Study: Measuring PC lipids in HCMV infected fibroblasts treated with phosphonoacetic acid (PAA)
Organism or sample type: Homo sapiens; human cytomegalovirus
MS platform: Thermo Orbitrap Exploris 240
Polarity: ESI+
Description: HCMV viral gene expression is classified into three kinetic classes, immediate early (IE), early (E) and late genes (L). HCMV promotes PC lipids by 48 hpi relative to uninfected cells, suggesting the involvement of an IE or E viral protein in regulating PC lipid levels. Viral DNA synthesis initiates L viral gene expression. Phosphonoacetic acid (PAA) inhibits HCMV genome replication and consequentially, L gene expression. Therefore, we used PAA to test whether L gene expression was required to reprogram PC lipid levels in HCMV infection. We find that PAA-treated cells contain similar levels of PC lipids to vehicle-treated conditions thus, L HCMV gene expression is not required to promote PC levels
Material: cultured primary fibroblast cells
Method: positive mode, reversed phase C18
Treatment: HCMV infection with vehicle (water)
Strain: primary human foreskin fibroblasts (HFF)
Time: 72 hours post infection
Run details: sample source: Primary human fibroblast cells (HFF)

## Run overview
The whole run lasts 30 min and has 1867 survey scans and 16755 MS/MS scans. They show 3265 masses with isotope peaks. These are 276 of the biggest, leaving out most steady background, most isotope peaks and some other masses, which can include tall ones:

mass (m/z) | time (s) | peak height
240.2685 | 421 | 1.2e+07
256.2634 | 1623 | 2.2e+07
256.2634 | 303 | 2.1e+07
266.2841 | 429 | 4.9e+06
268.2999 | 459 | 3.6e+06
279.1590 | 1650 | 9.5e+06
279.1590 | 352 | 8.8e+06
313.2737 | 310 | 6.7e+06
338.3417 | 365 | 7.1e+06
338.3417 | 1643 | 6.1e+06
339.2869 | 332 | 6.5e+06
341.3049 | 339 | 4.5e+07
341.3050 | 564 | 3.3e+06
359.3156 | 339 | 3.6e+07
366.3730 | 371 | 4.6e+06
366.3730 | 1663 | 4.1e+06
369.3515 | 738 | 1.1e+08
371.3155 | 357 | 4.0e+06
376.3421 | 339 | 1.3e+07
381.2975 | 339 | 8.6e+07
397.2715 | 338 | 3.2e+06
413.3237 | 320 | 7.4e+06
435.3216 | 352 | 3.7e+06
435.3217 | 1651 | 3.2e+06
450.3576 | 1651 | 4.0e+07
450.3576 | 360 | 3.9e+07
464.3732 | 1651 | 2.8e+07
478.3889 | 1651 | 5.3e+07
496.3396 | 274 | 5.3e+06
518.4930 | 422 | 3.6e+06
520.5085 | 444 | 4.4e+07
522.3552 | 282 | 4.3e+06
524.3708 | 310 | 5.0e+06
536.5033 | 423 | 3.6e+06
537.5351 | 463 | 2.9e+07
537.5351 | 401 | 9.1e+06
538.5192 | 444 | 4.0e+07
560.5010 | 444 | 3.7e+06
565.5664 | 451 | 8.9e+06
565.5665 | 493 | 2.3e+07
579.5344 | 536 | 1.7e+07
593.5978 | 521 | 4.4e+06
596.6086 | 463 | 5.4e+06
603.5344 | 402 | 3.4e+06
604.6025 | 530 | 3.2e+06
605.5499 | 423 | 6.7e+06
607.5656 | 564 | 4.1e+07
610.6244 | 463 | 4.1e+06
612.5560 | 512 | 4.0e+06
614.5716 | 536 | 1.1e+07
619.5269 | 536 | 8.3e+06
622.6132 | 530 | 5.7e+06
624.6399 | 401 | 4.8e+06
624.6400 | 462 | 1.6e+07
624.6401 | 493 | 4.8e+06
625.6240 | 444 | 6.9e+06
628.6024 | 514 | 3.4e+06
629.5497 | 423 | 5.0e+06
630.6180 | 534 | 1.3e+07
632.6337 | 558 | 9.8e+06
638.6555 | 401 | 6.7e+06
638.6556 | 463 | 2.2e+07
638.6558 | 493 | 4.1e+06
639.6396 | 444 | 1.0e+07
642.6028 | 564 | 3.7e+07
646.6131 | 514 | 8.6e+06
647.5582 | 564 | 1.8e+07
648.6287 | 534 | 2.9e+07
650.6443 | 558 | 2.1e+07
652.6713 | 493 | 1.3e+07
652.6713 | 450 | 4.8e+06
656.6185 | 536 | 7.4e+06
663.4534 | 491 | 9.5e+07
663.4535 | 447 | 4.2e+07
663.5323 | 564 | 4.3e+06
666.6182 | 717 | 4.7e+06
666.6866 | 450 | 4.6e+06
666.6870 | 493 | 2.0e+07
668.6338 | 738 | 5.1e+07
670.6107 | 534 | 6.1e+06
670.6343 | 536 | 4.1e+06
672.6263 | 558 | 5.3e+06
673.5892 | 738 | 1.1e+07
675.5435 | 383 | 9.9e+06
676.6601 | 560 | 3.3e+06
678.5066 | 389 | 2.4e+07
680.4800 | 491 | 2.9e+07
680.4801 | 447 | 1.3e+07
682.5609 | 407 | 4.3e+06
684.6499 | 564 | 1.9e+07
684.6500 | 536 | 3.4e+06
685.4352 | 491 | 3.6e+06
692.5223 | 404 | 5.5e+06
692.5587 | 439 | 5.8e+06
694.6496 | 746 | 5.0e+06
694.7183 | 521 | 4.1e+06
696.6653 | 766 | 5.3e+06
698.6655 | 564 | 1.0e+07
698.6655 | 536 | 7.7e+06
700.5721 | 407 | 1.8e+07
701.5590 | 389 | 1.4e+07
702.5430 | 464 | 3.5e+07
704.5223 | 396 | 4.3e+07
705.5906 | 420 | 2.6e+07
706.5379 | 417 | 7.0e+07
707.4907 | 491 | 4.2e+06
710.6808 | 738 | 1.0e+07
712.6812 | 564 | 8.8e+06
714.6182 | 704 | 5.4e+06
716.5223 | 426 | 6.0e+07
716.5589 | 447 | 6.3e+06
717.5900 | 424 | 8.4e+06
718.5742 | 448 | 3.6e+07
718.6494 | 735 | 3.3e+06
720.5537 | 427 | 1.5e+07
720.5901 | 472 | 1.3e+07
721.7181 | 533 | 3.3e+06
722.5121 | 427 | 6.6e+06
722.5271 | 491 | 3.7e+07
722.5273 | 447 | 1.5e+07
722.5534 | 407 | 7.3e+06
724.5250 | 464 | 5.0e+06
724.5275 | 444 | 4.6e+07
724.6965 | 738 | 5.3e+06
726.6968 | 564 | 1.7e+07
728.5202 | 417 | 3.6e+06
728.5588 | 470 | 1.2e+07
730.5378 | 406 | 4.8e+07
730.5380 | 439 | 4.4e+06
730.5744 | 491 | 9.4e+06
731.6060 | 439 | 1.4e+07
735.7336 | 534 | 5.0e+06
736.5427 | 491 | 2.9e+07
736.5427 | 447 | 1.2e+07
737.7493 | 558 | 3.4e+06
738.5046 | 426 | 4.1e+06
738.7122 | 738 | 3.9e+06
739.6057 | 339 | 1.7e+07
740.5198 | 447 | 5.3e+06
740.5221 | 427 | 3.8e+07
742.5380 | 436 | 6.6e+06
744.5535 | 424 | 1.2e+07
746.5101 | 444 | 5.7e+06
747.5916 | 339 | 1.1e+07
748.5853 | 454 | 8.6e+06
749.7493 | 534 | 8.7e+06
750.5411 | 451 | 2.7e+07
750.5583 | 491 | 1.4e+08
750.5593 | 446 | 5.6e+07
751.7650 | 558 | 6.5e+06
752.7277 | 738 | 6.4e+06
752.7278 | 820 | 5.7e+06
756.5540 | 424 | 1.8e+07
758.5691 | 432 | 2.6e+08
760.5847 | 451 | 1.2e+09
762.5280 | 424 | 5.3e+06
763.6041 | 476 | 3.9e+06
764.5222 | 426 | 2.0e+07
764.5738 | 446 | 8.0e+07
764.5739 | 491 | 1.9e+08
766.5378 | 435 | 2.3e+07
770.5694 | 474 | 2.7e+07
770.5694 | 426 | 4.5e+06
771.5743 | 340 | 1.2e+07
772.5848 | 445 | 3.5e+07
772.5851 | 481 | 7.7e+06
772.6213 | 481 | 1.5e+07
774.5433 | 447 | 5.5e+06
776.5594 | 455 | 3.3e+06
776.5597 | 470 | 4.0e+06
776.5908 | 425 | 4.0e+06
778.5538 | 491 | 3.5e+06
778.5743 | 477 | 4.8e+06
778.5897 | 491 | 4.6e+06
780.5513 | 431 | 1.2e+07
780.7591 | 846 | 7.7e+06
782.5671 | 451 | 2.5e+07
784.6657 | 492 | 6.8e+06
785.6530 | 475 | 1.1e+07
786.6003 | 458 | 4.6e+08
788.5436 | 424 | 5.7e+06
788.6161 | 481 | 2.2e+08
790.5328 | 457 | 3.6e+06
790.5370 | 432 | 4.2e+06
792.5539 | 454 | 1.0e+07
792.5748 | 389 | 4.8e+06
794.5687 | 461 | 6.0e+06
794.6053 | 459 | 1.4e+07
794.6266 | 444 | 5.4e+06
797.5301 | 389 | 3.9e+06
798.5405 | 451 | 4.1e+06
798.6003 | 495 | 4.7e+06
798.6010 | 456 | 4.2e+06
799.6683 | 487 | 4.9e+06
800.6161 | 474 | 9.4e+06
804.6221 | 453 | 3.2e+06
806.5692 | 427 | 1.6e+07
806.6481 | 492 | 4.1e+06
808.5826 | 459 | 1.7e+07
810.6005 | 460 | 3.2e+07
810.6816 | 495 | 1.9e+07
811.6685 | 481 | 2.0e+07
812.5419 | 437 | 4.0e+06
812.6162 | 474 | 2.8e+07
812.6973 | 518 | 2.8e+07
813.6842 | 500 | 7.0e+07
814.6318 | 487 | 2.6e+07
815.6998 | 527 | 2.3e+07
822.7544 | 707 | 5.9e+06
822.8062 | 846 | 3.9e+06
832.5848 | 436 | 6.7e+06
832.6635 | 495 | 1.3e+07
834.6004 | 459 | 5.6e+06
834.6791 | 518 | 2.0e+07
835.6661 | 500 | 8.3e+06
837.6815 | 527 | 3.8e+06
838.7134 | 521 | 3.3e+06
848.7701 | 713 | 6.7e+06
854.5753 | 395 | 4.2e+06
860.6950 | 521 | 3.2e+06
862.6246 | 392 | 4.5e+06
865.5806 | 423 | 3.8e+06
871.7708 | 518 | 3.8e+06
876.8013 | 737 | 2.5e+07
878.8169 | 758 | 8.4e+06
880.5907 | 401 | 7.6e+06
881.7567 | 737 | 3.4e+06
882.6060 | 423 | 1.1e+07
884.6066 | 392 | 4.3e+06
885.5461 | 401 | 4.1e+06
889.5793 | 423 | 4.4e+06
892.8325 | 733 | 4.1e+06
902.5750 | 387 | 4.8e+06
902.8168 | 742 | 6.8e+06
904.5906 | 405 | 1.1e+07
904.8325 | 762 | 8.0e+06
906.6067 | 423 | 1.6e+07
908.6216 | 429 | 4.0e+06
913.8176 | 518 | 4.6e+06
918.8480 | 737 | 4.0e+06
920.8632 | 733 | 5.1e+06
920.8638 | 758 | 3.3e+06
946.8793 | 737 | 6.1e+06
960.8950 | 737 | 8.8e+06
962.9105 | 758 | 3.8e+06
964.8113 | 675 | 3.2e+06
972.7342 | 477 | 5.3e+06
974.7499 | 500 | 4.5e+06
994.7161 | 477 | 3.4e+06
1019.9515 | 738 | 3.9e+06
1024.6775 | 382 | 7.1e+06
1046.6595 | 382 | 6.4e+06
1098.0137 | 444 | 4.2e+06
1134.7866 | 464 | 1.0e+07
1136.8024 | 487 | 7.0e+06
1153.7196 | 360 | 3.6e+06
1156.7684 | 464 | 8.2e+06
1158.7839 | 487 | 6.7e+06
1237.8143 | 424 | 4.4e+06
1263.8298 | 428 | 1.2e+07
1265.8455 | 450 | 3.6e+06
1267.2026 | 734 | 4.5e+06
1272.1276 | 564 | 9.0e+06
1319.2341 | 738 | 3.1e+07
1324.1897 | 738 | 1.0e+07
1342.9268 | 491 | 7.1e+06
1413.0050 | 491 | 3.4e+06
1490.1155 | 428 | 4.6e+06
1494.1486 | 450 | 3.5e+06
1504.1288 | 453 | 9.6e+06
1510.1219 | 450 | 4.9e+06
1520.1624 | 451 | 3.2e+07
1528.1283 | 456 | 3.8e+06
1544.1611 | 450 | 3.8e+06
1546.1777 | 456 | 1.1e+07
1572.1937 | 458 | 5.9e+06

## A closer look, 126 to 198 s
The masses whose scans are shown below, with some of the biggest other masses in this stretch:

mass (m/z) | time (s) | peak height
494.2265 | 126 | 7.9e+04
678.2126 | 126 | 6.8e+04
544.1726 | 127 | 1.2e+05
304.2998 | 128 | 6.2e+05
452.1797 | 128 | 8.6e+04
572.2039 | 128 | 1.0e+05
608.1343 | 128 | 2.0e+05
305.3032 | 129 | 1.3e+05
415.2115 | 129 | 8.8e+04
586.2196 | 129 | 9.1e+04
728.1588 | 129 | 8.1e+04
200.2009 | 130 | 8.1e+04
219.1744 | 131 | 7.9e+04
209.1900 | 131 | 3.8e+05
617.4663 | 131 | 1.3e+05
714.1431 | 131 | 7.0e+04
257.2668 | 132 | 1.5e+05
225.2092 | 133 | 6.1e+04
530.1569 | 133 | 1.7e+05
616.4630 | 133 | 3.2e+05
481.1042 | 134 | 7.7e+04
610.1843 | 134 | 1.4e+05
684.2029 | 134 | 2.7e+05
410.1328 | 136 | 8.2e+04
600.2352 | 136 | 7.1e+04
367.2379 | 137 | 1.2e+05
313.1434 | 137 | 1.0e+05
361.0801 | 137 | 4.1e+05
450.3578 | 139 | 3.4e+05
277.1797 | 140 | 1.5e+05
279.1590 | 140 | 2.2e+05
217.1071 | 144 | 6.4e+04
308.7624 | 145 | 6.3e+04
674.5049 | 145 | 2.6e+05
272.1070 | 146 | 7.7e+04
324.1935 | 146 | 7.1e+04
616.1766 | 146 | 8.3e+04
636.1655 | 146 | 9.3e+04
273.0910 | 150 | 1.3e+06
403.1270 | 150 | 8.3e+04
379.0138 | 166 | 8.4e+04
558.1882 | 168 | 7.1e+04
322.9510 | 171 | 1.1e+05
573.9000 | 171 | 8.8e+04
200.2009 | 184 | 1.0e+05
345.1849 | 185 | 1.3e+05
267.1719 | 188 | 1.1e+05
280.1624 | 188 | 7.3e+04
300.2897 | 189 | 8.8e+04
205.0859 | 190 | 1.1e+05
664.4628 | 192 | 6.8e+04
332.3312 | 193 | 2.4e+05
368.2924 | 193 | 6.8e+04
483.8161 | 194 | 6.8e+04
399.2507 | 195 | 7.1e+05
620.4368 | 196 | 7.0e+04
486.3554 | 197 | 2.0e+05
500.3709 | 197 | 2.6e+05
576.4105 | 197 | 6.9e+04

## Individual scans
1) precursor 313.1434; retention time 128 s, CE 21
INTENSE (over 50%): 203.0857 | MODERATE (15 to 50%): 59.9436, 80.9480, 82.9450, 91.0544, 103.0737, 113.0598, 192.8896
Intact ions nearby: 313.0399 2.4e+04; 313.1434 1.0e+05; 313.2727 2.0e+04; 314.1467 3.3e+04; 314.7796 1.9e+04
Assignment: Ion formula C19H21O4+; adduct and structure open.
Fragment ions: m/z 203.0857 C16H11+ | m/z 113.0598 C6H9O2+ | m/z 91.0544 C7H7+

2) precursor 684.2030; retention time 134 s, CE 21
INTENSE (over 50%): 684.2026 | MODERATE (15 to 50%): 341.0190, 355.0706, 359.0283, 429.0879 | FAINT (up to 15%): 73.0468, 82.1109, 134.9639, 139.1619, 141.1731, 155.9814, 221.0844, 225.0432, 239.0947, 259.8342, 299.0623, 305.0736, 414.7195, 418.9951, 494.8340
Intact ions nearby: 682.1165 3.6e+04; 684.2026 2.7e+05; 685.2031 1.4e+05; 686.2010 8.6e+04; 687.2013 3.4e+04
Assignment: Reads as siloxane background ion.

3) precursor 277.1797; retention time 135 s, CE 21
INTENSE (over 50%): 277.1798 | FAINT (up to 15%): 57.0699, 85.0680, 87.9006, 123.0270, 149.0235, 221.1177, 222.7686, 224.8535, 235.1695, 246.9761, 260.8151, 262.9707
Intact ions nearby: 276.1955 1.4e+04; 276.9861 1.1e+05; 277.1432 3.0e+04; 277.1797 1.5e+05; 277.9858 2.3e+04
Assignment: Ion formula probably C17H25O3+. This scan alone may not settle the call.
Fragment ions: m/z 277.1798 C17H25O3+ (precursor) | m/z 235.1695 C15H23O2+ (C2H2O lost) | m/z 221.1177 C13H17O3+ (C4H8 lost) | m/z 149.0235 C8H5O3+ | m/z 57.0699 C4H9+

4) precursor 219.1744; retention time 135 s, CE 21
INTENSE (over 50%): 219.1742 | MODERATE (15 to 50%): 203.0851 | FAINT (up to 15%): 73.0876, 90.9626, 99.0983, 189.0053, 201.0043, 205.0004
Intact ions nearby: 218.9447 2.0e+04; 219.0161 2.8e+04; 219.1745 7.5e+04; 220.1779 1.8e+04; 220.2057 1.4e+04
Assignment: Ion formula probably C15H23O+. This scan alone may not settle the call.

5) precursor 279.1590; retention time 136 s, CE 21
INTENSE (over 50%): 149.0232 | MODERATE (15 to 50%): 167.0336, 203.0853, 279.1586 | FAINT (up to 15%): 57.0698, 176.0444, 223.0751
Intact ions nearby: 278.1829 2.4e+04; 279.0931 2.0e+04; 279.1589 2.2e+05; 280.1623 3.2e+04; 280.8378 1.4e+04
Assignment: Tentatively MEHP, CCCCC(CC)COC(=O)c1ccccc1C(=O)O (C16H22O4, [M+H]+). Class: Benzene and substituted derivatives.
Ranked candidates for C16H22O4 [M+H]+: MEHP, CCCCC(CC)COC(=O)c1ccccc1C(=O)O, p=0.65 | Octyl hydrogen phthalate, CCCCCCCCOC(=O)c1ccccc1C(=O)O, p=0.04 | other, p=0.31
Fragment ions: m/z 279.1586 C16H23O4+ (precursor) | m/z 167.0336 C8H7O4+ | m/z 149.0232 C8H5O3+ | m/z 57.0698 C4H9+

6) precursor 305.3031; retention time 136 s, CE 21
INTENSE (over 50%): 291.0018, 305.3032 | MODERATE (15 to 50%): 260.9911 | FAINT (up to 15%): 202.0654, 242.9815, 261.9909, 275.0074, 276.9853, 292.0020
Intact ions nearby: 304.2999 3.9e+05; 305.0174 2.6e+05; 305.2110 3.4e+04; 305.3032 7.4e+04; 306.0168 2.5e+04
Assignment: Ion formula C21H38N+; adduct and structure open. The selected precursor is its M+1 isotope peak. The spectrum may be mixed.

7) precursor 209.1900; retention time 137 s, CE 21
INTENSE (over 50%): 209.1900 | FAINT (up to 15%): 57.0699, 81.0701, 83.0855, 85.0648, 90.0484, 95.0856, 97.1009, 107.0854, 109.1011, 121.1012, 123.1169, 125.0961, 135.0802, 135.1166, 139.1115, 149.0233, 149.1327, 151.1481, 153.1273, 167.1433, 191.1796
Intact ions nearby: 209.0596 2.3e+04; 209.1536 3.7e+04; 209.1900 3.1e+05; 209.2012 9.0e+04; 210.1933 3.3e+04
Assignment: Ion formula C14H25O+; adduct and structure open.
Fragment ions: m/z 209.1900 C14H25O+ (precursor) | m/z 191.1796 C14H23+ (H2O lost) | m/z 167.1433 C11H19O+ (C3H6 lost) | m/z 153.1273 C10H17O+ (C4H8 lost) | m/z 151.1481 C11H19+ (C3H6O lost) | m/z 149.1327 C11H17+ (C3H8O lost) | m/z 139.1115 C9H15O+ (C5H10 lost) | m/z 135.1166 C10H15+ (C4H10O lost) | m/z 125.0961 C8H13O+ (C6H12 lost) | m/z 123.1169 C9H15+ (C5H10O lost) | m/z 121.1012 C9H13+ (C5H12O lost) | m/z 109.1011 C8H13+ | m/z 107.0854 C8H11+ | m/z 97.1009 C7H13+ | m/z 95.0856 C7H11+ | m/z 85.0648 C5H9O+ | m/z 83.0855 C6H11+ | m/z 81.0701 C6H9+ | m/z 57.0699 C4H9+

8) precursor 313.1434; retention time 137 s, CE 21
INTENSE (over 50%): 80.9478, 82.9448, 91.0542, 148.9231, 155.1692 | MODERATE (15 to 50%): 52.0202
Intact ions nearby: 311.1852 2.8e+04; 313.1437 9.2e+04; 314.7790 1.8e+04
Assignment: Ion formula probably C19H21O4+. This scan alone may not settle the call. Some main peaks are unassigned, so the spectrum may be mixed.

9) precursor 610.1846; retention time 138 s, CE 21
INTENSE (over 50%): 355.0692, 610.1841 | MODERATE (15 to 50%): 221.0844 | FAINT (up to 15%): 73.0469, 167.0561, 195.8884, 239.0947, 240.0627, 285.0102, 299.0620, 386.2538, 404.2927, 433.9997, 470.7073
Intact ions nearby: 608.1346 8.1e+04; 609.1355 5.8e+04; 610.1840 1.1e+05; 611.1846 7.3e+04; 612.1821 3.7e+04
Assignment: Reads as siloxane background ion. This scan alone may not settle the call.

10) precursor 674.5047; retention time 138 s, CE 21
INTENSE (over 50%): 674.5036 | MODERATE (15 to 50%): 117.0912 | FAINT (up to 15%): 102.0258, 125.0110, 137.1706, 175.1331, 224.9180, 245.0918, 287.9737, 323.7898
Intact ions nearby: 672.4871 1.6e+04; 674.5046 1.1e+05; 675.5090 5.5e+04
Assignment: Ion formula C33H72NO12+; adduct and structure open. Class: Organooxygen compounds. This scan alone may not settle the call.
Fragment ions: m/z 674.5036 C33H72NO12+ (precursor) | m/z 175.1331 C9H19O3+ | m/z 117.0912 C6H13O2+

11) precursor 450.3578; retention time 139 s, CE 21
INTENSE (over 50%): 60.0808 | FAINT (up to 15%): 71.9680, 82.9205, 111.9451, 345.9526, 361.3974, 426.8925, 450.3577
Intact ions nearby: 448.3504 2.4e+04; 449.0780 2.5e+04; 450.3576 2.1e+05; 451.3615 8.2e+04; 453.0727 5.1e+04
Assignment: Ion formula probably C27H48NO4+. This scan alone may not settle the call.
Fragment ions: m/z 450.3577 C27H48NO4+ (precursor) | m/z 60.0808 C3H10N+

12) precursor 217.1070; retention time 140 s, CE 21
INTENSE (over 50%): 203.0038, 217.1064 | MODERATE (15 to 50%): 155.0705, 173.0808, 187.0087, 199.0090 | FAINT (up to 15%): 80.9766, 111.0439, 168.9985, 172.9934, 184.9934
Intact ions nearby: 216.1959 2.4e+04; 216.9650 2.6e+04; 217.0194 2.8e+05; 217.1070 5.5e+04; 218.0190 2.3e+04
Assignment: Ion formula probably C10H17O5+. This spectrum alone may not be enough to confirm it. The spectrum may be mixed.

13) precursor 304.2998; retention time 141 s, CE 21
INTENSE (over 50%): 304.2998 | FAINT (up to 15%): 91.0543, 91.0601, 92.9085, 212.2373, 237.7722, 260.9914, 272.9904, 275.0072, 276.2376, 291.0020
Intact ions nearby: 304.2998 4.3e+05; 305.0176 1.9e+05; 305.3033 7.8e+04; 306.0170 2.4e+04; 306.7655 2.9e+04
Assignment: Ion formula probably C21H38N+.

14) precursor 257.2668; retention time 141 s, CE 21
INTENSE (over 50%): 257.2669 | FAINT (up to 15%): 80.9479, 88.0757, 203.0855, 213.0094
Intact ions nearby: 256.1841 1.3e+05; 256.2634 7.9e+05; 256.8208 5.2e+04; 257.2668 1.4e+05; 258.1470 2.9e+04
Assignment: Reads as inorganic or metal-containing ion. This scan alone may not settle the call.

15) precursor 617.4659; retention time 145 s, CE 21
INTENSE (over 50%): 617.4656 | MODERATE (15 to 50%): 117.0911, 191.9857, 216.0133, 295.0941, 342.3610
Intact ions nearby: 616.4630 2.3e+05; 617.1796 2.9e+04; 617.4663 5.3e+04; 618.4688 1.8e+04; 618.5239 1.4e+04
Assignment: Ion formula probably C30H66NO11+. The selected precursor is its M+1 isotope peak.

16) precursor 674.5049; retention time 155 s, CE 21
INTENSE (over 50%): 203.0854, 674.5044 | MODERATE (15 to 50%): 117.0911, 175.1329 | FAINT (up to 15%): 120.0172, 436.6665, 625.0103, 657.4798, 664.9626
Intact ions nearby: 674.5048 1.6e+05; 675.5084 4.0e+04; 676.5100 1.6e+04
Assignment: [M+NH4]+ of C33H68O12, probably PPG (11), CC(O)COC(C)COC(C)COC(C)COC(C)COC(C)COC(C)COC(C)COC(C)COC(C)COC(C)CO. Class: Organooxygen compounds.
Ranked candidates for C33H68O12 [M+NH4]+: PPG (11), CC(O)COC(C)COC(C)COC(C)COC(C)COC(C)COC(C)COC(C)COC(C)COC(C)COC(C)CO, p=0.88 | other, p=0.12
Fragment ions: m/z 674.5044 C33H72NO12+ (precursor) | m/z 657.4798 C33H69O12+ (NH3 lost) | m/z 203.0854 C16H11+ | m/z 175.1329 C9H19O3+ | m/z 117.0911 C6H13O2+

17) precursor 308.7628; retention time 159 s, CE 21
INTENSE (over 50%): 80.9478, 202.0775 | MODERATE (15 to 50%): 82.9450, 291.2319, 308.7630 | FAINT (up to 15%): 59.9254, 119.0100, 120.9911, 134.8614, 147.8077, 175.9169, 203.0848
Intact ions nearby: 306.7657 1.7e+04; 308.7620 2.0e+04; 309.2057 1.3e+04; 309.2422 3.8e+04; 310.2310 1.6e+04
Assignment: Reads as inorganic or metal-containing ion. This scan alone may not settle the call. The spectrum may be mixed.

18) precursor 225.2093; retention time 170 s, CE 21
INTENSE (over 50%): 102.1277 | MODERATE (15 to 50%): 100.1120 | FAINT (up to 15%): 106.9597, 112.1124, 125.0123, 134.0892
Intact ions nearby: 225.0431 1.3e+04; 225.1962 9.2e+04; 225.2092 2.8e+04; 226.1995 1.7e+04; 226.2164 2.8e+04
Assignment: Not annotated. The spectrum may be mixed.

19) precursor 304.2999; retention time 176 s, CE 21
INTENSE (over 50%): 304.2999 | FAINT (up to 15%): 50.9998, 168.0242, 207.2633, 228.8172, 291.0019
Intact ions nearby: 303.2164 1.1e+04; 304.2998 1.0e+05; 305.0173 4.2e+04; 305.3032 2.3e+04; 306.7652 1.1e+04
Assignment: Ion formula probably C21H38N+.

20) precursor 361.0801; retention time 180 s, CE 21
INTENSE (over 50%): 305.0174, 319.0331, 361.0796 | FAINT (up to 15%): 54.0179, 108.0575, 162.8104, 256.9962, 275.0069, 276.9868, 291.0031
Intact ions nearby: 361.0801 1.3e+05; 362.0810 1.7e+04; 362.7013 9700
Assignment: Reads as metal adduct ion.

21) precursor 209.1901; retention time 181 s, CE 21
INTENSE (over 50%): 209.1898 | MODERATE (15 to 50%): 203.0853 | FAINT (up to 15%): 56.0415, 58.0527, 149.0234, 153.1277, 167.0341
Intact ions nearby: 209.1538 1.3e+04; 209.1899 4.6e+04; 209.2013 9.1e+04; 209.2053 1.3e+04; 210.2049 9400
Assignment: Ion formula probably C14H25O+. This scan alone may not settle the call. The spectrum may be mixed.

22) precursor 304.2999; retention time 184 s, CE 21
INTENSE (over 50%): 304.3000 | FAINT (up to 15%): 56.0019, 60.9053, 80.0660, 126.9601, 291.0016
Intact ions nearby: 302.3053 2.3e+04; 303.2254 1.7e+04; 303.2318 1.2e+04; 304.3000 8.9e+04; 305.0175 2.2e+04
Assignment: Ion formula probably C21H38N+.

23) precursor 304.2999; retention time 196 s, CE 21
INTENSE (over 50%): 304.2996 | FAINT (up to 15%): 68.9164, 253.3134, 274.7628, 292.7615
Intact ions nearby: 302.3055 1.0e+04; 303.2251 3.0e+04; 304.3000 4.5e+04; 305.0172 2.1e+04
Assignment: Ion formula probably C21H38N+.

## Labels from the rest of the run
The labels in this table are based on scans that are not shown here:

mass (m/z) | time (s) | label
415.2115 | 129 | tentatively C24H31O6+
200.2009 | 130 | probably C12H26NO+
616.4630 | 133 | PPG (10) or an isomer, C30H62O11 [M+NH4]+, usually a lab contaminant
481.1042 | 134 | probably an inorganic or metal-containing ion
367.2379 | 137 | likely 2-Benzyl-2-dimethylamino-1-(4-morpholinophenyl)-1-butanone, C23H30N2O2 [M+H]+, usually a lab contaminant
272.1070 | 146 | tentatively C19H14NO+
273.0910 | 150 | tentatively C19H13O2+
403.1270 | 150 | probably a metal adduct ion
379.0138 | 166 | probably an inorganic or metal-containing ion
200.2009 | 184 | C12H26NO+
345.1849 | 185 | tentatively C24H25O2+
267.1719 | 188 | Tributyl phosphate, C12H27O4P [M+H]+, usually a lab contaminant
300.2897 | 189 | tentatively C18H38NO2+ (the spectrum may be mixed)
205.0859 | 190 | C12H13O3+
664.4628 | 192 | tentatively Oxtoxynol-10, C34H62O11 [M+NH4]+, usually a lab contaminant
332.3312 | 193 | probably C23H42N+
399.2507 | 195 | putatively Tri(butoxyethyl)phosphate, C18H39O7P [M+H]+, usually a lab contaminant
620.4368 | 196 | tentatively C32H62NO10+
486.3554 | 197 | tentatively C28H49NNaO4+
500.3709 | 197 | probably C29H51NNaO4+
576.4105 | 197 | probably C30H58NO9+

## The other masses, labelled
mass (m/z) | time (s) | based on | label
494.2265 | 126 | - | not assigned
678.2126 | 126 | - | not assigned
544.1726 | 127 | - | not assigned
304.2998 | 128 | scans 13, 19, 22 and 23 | tentatively C21H38N+
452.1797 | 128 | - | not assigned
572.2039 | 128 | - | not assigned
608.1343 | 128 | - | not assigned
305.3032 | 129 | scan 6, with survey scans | probably an isotope peak of 304.2998
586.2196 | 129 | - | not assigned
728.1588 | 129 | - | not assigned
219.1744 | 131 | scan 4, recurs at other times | tentatively C15H23O+ (perhaps background, or a peak's tail)
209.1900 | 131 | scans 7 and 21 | C14H25O+
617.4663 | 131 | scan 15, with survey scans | probably an isotope peak of 616.4630
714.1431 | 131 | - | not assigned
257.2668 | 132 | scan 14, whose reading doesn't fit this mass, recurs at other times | not assigned (perhaps background, or a peak's tail)
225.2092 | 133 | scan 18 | not assigned
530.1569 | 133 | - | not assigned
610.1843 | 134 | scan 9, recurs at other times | probably a siloxane background ion (perhaps background, or a peak's tail)
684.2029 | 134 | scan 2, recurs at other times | probably a siloxane background ion (perhaps background, or a peak's tail)
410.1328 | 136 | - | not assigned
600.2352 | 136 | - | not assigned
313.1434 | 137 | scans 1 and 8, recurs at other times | C19H21O4+ (perhaps background, or a peak's tail)
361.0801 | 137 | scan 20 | probably a metal adduct ion
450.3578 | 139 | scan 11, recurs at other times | tentatively C27H48NO4+ (perhaps background, or a peak's tail)
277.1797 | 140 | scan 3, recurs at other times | tentatively C17H25O3+ (perhaps background, or a peak's tail)
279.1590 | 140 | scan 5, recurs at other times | tentatively MEHP, C16H22O4 [M+H]+, usually a lab contaminant (perhaps background, or a peak's tail)
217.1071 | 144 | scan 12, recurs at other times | tentatively C10H17O5+ (the spectrum may be mixed) (perhaps background, or a peak's tail)
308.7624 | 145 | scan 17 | probably an inorganic or metal-containing ion
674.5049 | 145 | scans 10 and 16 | likely PPG (11), C33H68O12 [M+NH4]+, usually a lab contaminant
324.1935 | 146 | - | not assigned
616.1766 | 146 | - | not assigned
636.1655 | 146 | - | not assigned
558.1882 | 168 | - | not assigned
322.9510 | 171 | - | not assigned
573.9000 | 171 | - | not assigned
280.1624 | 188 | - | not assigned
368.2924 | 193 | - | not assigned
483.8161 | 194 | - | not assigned